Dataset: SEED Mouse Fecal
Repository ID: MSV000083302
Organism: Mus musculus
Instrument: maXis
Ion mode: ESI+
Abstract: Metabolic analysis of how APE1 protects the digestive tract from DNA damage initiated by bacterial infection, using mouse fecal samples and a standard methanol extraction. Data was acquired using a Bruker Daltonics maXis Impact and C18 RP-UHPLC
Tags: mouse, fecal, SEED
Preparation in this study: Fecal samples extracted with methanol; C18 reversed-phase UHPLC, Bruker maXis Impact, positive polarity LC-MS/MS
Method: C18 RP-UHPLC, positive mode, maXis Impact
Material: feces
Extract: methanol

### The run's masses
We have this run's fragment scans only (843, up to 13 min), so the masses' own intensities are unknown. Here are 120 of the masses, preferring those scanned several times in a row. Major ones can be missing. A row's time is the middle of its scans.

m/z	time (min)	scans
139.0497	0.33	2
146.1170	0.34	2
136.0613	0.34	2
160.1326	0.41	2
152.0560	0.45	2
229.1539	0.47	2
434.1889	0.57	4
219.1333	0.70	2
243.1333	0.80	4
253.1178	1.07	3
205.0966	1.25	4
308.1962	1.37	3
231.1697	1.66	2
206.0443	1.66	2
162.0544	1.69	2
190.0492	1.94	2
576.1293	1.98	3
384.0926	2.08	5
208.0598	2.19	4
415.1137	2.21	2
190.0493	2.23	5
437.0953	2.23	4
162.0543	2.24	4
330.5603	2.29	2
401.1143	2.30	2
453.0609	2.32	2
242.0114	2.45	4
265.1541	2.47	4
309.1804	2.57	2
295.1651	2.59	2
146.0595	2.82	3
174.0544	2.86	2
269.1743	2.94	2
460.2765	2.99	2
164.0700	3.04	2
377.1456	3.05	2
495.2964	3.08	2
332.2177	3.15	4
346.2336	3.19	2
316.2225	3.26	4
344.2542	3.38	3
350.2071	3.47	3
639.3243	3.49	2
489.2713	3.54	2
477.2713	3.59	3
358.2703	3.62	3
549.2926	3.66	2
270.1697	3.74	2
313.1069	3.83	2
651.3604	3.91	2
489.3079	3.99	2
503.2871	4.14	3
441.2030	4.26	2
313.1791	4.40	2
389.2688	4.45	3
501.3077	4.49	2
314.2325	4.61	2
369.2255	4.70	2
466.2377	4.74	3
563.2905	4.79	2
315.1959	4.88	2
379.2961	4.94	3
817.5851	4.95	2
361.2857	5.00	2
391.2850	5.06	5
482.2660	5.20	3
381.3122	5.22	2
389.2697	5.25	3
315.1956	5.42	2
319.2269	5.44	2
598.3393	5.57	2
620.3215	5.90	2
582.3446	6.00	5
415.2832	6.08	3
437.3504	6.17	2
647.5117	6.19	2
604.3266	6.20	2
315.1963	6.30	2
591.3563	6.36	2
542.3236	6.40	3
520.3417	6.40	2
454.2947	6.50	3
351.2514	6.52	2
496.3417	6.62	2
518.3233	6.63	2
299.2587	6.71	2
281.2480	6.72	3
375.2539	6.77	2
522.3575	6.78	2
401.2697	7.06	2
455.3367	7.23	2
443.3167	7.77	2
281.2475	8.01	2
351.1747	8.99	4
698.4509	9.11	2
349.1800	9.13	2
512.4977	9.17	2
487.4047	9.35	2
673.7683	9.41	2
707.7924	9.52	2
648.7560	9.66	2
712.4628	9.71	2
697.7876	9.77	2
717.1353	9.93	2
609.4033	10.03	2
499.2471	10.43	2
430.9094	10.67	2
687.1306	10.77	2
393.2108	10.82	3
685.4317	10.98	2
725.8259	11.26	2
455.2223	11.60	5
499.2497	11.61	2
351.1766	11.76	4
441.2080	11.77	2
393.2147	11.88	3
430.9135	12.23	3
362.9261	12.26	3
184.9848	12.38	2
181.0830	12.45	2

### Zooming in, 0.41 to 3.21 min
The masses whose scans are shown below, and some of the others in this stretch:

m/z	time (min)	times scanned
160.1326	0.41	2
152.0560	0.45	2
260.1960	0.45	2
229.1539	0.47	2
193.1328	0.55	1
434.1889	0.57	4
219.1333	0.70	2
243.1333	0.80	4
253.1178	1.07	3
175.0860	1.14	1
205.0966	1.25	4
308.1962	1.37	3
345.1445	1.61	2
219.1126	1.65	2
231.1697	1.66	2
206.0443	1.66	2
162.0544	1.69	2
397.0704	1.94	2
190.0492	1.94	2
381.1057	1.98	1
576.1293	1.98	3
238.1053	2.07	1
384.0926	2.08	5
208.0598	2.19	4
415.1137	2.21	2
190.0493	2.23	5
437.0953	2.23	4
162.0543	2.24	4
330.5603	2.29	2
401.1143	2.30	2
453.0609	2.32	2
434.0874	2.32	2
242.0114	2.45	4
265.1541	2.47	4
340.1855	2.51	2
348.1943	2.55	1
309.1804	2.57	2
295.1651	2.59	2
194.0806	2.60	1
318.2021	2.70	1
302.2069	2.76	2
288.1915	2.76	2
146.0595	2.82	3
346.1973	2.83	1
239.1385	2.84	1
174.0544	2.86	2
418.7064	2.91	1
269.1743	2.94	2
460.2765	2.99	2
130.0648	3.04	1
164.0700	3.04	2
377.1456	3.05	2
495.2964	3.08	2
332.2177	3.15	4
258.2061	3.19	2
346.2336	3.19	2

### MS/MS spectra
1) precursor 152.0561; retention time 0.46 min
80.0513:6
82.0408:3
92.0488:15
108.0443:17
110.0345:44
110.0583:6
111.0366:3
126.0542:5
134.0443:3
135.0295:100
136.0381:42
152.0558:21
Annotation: Composition C5H6N5O+; not identified further. (p = 1.00).
Fragment ions:
  110.0345: C4H4N3O+ loss of CH2N2
  135.0295: C5H3N4O+ loss of NH3
  152.0558: C5H6N5O+ (precursor)

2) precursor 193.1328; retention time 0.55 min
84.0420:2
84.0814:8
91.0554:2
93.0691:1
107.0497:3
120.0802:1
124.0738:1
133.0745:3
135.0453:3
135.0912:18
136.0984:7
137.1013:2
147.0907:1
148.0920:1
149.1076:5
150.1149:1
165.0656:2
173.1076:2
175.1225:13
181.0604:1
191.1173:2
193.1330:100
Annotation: Ion formula probably C11H17N2O+. (p = 0.85).
Fragment ions:
  84.0814: C5H10N+
  91.0554: C7H7+
  93.0691: C7H9+
  107.0497: C7H7O+ loss of C4H10N2
  120.0802: C8H10N+ loss of C3H7NO
  133.0745: C8H9N2+ loss of C3H8O
  135.0912: C8H11N2+ loss of C3H6O
  147.0907: C9H11N2+ loss of C2H6O
  149.1076: C9H13N2+ loss of C2H4O
  175.1225: C11H15N2+ loss of H2O
  193.1330: C11H17N2O+ (precursor)

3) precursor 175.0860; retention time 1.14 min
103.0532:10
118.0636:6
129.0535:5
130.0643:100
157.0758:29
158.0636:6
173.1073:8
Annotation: Ion C10H11N2O+, likely [M+H]+ of C10H10N2O; structure open. (p = 0.97).
Fragment ions:
  103.0532: C8H7+ loss of C2H4N2O
  118.0636: C8H8N+ loss of C2H3NO
  130.0643: C9H8N+ loss of CH3NO
  157.0758: C10H9N2+ loss of H2O
Ranked candidates for C10H10N2O [M+H]+:
  2-amino-1-(1H-indol-3-yl)ethanone, NCC(=O)c1c[nH]c2ccccc12, p=0.16
  something else, p=0.84

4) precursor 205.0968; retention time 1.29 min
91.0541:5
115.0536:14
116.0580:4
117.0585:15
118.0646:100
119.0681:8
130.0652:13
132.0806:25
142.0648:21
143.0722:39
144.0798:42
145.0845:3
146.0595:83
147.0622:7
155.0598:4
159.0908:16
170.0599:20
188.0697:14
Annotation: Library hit: Tryptophan; C11H12N2O2; [M+H]+; NC(Cc1c[nH]c2ccccc12)C(=O)O.
Fragment ions:
  91.0541: C7H7+
  115.0536: C9H7+ loss of C2H6N2O2
  118.0646: C8H8N+ loss of C3H5NO2
  130.0652: C9H8N+ indolylmethyl (quinolinium)
  132.0806: C9H10N+ loss of C2H3NO2
  142.0648: C10H8N+ loss of CH5NO2
  144.0798: C10H10N+ loss of CH3NO2
  146.0595: C9H8NO+ loss of C2H5NO
  159.0908: C10H11N2+ tryptophan immonium
  170.0599: C11H8NO+ loss of H2O + NH3
  188.0697: C11H10NO2+ loss of NH3

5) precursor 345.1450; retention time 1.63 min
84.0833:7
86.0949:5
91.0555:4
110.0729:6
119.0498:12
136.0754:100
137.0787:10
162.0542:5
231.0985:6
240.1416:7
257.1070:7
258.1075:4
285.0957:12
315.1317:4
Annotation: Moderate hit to Tyr-Tyr, NC(Cc1ccc(O)cc1)C(=O)NC(Cc1ccc(O)cc1)C(=O)O; C18H20N2O5 as [M+H]+. The formula is firmer than the structure.
Fragment ions:
  86.0949: C5H12N+
  91.0555: C7H7+
  119.0498: C8H7O+
  136.0754: C8H10NO+
  162.0542: C9H8NO2+

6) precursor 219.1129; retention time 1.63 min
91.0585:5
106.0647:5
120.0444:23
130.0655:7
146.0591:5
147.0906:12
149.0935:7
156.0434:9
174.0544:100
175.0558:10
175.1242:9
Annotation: Ion C12H15N2O2+, likely [M+H]+ of C12H14N2O2; structure open. (p = 0.93).
Fragment ions:
  106.0647: C7H8N+
  120.0444: C7H6NO+ loss of C5H9NO
  130.0655: C9H8N+ loss of C3H7NO2
  146.0591: C9H8NO+ loss of C3H7NO
  147.0906: C9H11N2+ loss of C3H4O2
  156.0434: C10H6NO+
  174.0544: C10H8NO2+ loss of C2H7N
  175.1242: C11H15N2+ loss of CO2
Ranked candidates for C12H14N2O2 [M+H]+:
  3-[(dimethylamino)methyl]-4-hydroxy-1H-quinolin-2-one, CN(C)Cc1c(O)c2ccccc2[nH]c1=O, p=0.46
  something else, p=0.54

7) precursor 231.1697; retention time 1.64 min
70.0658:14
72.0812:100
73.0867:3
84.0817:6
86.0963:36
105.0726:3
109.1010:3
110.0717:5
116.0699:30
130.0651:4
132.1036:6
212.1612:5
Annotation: Ion C11H23N2O3+, likely [M+H]+ of C11H22N2O3; structure open. (p = 0.98).
Fragment ions:
  70.0658: C4H8N+
  72.0812: C4H10N+
  84.0817: C5H10N+
  86.0963: C5H12N+
  116.0699: C5H10NO2+

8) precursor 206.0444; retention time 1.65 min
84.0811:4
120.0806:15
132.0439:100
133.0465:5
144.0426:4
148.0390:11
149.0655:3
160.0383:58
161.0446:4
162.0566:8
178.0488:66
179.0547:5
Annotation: Neutral formula C10H7NO4 ([M+H]+); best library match xanthurenic acid, SMILES Oc1cc(C(=O)O)nc2c(O)cccc12.
Fragment ions:
  132.0439: C8H6NO+ loss of C2H2O3
  160.0383: C9H6NO2+ loss of CH2O2
  178.0488: C9H8NO3+ loss of CO

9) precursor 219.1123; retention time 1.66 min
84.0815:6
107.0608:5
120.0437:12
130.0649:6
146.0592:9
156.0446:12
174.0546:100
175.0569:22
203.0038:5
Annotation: Ion C12H15N2O2+, likely [M+H]+ of C12H14N2O2; structure open. (p = 0.95).
Fragment ions:
  84.0815: C5H10N+
  107.0608: C6H7N2+
  120.0437: C7H6NO+ loss of C5H9NO
  130.0649: C9H8N+ loss of C3H7NO2
  146.0592: C9H8NO+ loss of C3H7NO
  156.0446: C10H6NO+
  174.0546: C10H8NO2+ loss of C2H7N
Ranked candidates for C12H14N2O2 [M+H]+:
  3-[(dimethylamino)methyl]-4-hydroxy-1H-quinolin-2-one, CN(C)Cc1c(O)c2ccccc2[nH]c1=O, p=0.46
  something else, p=0.54

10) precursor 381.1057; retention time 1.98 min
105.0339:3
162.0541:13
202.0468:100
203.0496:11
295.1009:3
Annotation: Composition C18H18N2NaO6+; not identified further. (p = 0.96).
Fragment ions:
  162.0541: C9H8NO2+
  202.0468: C9H9NNaO3+

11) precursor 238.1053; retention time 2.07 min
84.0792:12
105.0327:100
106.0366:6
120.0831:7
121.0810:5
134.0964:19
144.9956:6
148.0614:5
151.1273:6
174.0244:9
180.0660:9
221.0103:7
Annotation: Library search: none. Formula candidates: C12H16NO4+ 0.26. By mass alone: 134.0964 C9H12N+, 84.0792 C5H10N+.

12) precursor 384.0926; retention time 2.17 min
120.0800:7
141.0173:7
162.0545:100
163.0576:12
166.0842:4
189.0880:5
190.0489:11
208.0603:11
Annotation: Ion C16H18NO10+, likely [M+H]+ of C16H17NO10; structure open. (p = 0.97). Class: Organooxygen compounds.
Fragment ions:
  120.0800: C8H10N+
  141.0173: C6H5O4+
  162.0545: C9H8NO2+
  190.0489: C10H8NO3+
  208.0603: C10H10NO4+

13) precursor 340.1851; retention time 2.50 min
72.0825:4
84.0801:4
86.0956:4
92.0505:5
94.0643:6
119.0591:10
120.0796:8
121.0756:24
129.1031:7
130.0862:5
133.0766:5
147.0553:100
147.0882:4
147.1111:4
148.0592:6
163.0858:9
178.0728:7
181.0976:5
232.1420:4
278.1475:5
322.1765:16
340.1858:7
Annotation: Ion C16H26N3O5+, likely [M+H]+ of C16H25N3O5; structure open. This scan alone may not settle the call. (p = 0.77).
Fragment ions:
  86.0956: C5H12N+
  92.0505: C6H6N+
  94.0643: C6H8N+
  119.0591: C7H7N2+
  120.0796: C8H10N+
  121.0756: C7H9N2+
  129.1031: C6H13N2O+
  130.0862: C6H12NO2+
  133.0766: C8H9N2+
  147.0553: C8H7N2O+
  163.0858: C9H11N2O+
  181.0976: C9H13N2O2+
  278.1475: C14H20N3O3+ loss of C2H6O2
  322.1765: C16H24N3O4+ loss of H2O
  340.1858: C16H26N3O5+ (precursor)

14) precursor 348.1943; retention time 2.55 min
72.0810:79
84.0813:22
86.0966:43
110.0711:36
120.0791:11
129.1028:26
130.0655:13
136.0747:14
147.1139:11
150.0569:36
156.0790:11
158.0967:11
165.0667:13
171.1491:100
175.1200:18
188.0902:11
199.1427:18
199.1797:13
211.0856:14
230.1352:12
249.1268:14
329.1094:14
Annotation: Ion C15H30N3O4S+, likely [M+H]+ of C15H29N3O4S; structure open. (p = 0.94).
Fragment ions:
  72.0810: C4H10N+
  84.0813: C5H10N+
  86.0966: C5H12N+
  110.0711: C5H8N3+
  120.0791: C8H10N+
  129.1028: C6H13N2O+
  130.0655: C9H8N+
  136.0747: C8H10NO+
  147.1139: C6H15N2O2+
  150.0569: C5H12NO2S+
  156.0790: C11H10N+
  158.0967: C11H12N+
  165.0667: C8H9N2O2+
  171.1491: C9H19N2O+
  188.0902: C8H14NO4+
  199.1427: C10H19N2O2+
  199.1797: C11H23N2O+
  249.1268: C10H21N2O3S+ loss of C5H9NO
Ranked candidates for C15H29N3O4S [M+H]+:
  Val-Val-Met, CSCCC(NC(=O)C(NC(=O)C(N)C(C)C)C(C)C)C(=O)O, p=0.47
  something else, p=0.53

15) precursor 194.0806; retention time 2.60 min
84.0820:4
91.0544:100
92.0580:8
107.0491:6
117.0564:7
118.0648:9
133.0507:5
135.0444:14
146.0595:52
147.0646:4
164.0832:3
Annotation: Ion C10H12NO3+, likely [M+H]+ of C10H11NO3; structure open. (p = 0.70).
Fragment ions:
  91.0544: C7H7+
  107.0491: C7H7O+ loss of C3H5NO2
  118.0648: C8H8N+ loss of C2H4O3
  135.0444: C8H7O2+ loss of C2H5NO
  146.0595: C9H8NO+ loss of CH4O2
Ranked candidates for C10H11NO3 [M+H]+:
  Phenylacetylglycine, O=C(O)CNC(=O)Cc1ccccc1, p=0.24
  something else, p=0.76

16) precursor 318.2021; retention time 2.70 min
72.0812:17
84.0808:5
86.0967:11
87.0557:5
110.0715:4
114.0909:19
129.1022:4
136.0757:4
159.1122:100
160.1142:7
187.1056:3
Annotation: Level 3: related to the [M+H]+ ion of ValylIsoleucine, CCC(C)C(NC(=O)C(N)C(C)C)C(=O)O, with +C3H5NO2 (+87.0320 Da). Likely C14H27N3O5, observed as [M+H]+. The link is tentative.
Fragment ions:
  72.0812: C4H10N+
  84.0808: C5H10N+
  86.0967: C5H12N+
  129.1022: C6H13N2O+
  159.1122: C7H15N2O2+

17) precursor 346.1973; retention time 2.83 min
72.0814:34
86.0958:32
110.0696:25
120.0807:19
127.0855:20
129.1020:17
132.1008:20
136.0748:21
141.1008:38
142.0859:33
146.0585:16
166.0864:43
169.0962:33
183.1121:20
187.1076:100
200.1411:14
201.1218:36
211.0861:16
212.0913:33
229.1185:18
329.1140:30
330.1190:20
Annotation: Ion C15H28N3O6+, likely [M+H]+ of C15H27N3O6; structure open. (p = 0.95).
Fragment ions:
  72.0814: C4H10N+
  86.0958: C5H12N+
  110.0696: C5H8N3+
  120.0807: C8H10N+
  127.0855: C6H11N2O+
  129.1020: C6H13N2O+
  132.1008: C6H14NO2+
  136.0748: C8H10NO+
  141.1008: C7H13N2O+
  142.0859: C7H12NO2+
  146.0585: C9H8NO+
  166.0864: C9H12NO2+
  169.0962: C8H13N2O2+
  183.1121: C9H15N2O2+
  187.1076: C8H15N2O3+
  201.1218: C9H17N2O3+
  212.0913: C10H14NO4+
  229.1185: C10H17N2O4+

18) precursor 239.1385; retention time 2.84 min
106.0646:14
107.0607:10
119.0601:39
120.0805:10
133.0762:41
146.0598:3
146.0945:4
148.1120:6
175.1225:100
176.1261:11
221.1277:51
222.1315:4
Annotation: Ion C12H19N2O3+, likely [M+H]+ of C12H18N2O3; structure open. (p = 0.97). Class: Carboxylic acids and derivatives.
Fragment ions:
  106.0646: C7H8N+
  107.0607: C6H7N2+
  119.0601: C7H7N2+
  120.0805: C8H10N+
  133.0762: C8H9N2+
  148.1120: C10H14N+ loss of C2H5NO3
  175.1225: C11H15N2+ loss of CH2O2 + H2O
  221.1277: C12H17N2O2+ loss of H2O

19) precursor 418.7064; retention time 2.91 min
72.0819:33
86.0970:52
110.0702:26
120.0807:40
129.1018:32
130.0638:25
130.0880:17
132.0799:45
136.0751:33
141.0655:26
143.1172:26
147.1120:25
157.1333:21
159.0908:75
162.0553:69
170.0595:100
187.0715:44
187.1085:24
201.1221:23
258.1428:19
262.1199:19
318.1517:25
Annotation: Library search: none. Formula: undetermined. By mass alone: 120.0807 C8H10N+, 86.0970 C5H12N+, 72.0819 C4H10N+. Often a marker: 120.0807 (phenylalanine immonium), 86.0970 (leucine or isoleucine immonium); isomers are possible.

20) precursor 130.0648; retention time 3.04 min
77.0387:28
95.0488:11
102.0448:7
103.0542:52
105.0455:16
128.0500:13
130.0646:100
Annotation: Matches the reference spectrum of Quinoline. Formula C9H7N, ion [M+H]+, structure c1ccnc2ccccc12. The isomer Isoquinoline (c1ccc2cnccc2c1) fits about as well.
Fragment ions:
  77.0387: C6H5+ loss of C3H3N
  103.0542: C8H7+ loss of HCN
  130.0646: C9H8N+ (precursor)

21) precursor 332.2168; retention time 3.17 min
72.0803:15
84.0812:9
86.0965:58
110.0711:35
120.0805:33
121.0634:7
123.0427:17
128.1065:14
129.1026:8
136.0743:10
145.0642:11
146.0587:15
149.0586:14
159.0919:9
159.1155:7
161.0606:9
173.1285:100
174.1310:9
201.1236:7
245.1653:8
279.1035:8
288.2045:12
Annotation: Ion C15H30N3O5+, likely [M+H]+ of C15H29N3O5; structure open. (p = 0.91).
Fragment ions:
  72.0803: C4H10N+
  84.0812: C5H10N+
  86.0965: C5H12N+
  110.0711: C5H8N3+
  120.0805: C8H10N+
  128.1065: C7H14NO+
  129.1026: C6H13N2O+
  136.0743: C8H10NO+
  145.0642: C10H9O+
  146.0587: C9H8NO+
  149.0586: C9H9O2+
  159.0919: C10H11N2+
  159.1155: C12H15+
  161.0606: C10H9O2+
  173.1285: C8H17N2O2+
  201.1236: C9H17N2O3+
Ranked candidates for C15H29N3O5 [M+H]+:
  Ser-Leu-Leu, CC(C)CC(NC(=O)C(CC(C)C)NC(=O)C(N)CO)C(=O)O, p=0.08
  Ser-Leu-Ile, CCC(C)C(NC(=O)C(CC(C)C)NC(=O)C(N)CO)C(=O)O, p=0.05
  Ser-Ile-Ile, CCC(C)C(NC(=O)C(NC(=O)C(N)CO)C(C)CC)C(=O)O, p=0.05
  Ser-Ile-Leu, CCC(C)C(NC(=O)C(N)CO)C(=O)NC(CC(C)C)C(=O)O, p=0.04
  something else, p=0.78

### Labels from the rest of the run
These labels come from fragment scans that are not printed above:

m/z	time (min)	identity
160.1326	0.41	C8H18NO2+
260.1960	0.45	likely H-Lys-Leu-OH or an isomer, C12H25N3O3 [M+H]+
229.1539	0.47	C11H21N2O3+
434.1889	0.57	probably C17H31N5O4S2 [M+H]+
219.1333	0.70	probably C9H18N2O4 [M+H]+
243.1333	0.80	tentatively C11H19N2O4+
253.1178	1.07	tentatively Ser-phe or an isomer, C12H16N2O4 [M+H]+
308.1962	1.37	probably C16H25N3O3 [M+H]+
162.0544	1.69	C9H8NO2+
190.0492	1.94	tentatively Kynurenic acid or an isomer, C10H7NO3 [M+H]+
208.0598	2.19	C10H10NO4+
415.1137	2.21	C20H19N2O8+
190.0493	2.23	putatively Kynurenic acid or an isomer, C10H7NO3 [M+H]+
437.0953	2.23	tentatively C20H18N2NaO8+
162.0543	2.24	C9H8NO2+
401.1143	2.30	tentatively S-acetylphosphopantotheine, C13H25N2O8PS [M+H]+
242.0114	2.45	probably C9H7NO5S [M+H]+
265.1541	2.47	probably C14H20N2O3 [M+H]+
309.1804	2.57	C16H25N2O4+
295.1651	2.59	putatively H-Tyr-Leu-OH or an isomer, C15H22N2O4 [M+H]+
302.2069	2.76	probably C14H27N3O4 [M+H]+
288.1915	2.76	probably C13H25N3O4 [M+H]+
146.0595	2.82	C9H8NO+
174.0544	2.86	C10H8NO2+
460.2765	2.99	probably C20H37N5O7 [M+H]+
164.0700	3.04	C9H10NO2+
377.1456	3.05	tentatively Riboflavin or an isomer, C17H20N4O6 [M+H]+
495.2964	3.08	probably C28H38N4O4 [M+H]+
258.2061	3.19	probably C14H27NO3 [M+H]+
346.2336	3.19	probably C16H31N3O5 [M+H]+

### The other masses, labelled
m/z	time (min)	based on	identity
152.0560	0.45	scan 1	C5H6N5O+
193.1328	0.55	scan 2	tentatively C11H17N2O+
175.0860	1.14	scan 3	probably C10H10N2O [M+H]+
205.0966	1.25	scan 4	putatively Tryptophan, C11H12N2O2 [M+H]+
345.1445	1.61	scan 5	tentatively Tyr-Tyr or an isomer, C18H20N2O5 [M+H]+
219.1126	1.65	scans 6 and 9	probably C12H14N2O2 [M+H]+
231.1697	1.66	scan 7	probably C11H22N2O3 [M+H]+
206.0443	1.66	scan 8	putatively xanthurenic acid, C10H7NO4 [M+H]+
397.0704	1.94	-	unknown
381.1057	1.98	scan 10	C18H18N2NaO6+
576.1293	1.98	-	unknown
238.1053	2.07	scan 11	unknown
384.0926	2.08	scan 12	probably C16H17NO10 [M+H]+
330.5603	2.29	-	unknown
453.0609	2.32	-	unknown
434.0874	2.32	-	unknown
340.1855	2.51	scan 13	probably C16H25N3O5 [M+H]+
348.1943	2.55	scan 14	probably C15H29N3O4S [M+H]+
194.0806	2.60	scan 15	probably C10H11NO3 [M+H]+
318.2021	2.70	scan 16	probably C14H27N3O5 [M+H]+
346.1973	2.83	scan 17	probably C15H27N3O6 [M+H]+
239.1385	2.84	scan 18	probably C12H18N2O3 [M+H]+
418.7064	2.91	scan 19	unknown
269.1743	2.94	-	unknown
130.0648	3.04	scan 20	putatively Quinoline or an isomer, C9H7N [M+H]+
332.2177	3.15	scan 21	probably C15H29N3O5 [M+H]+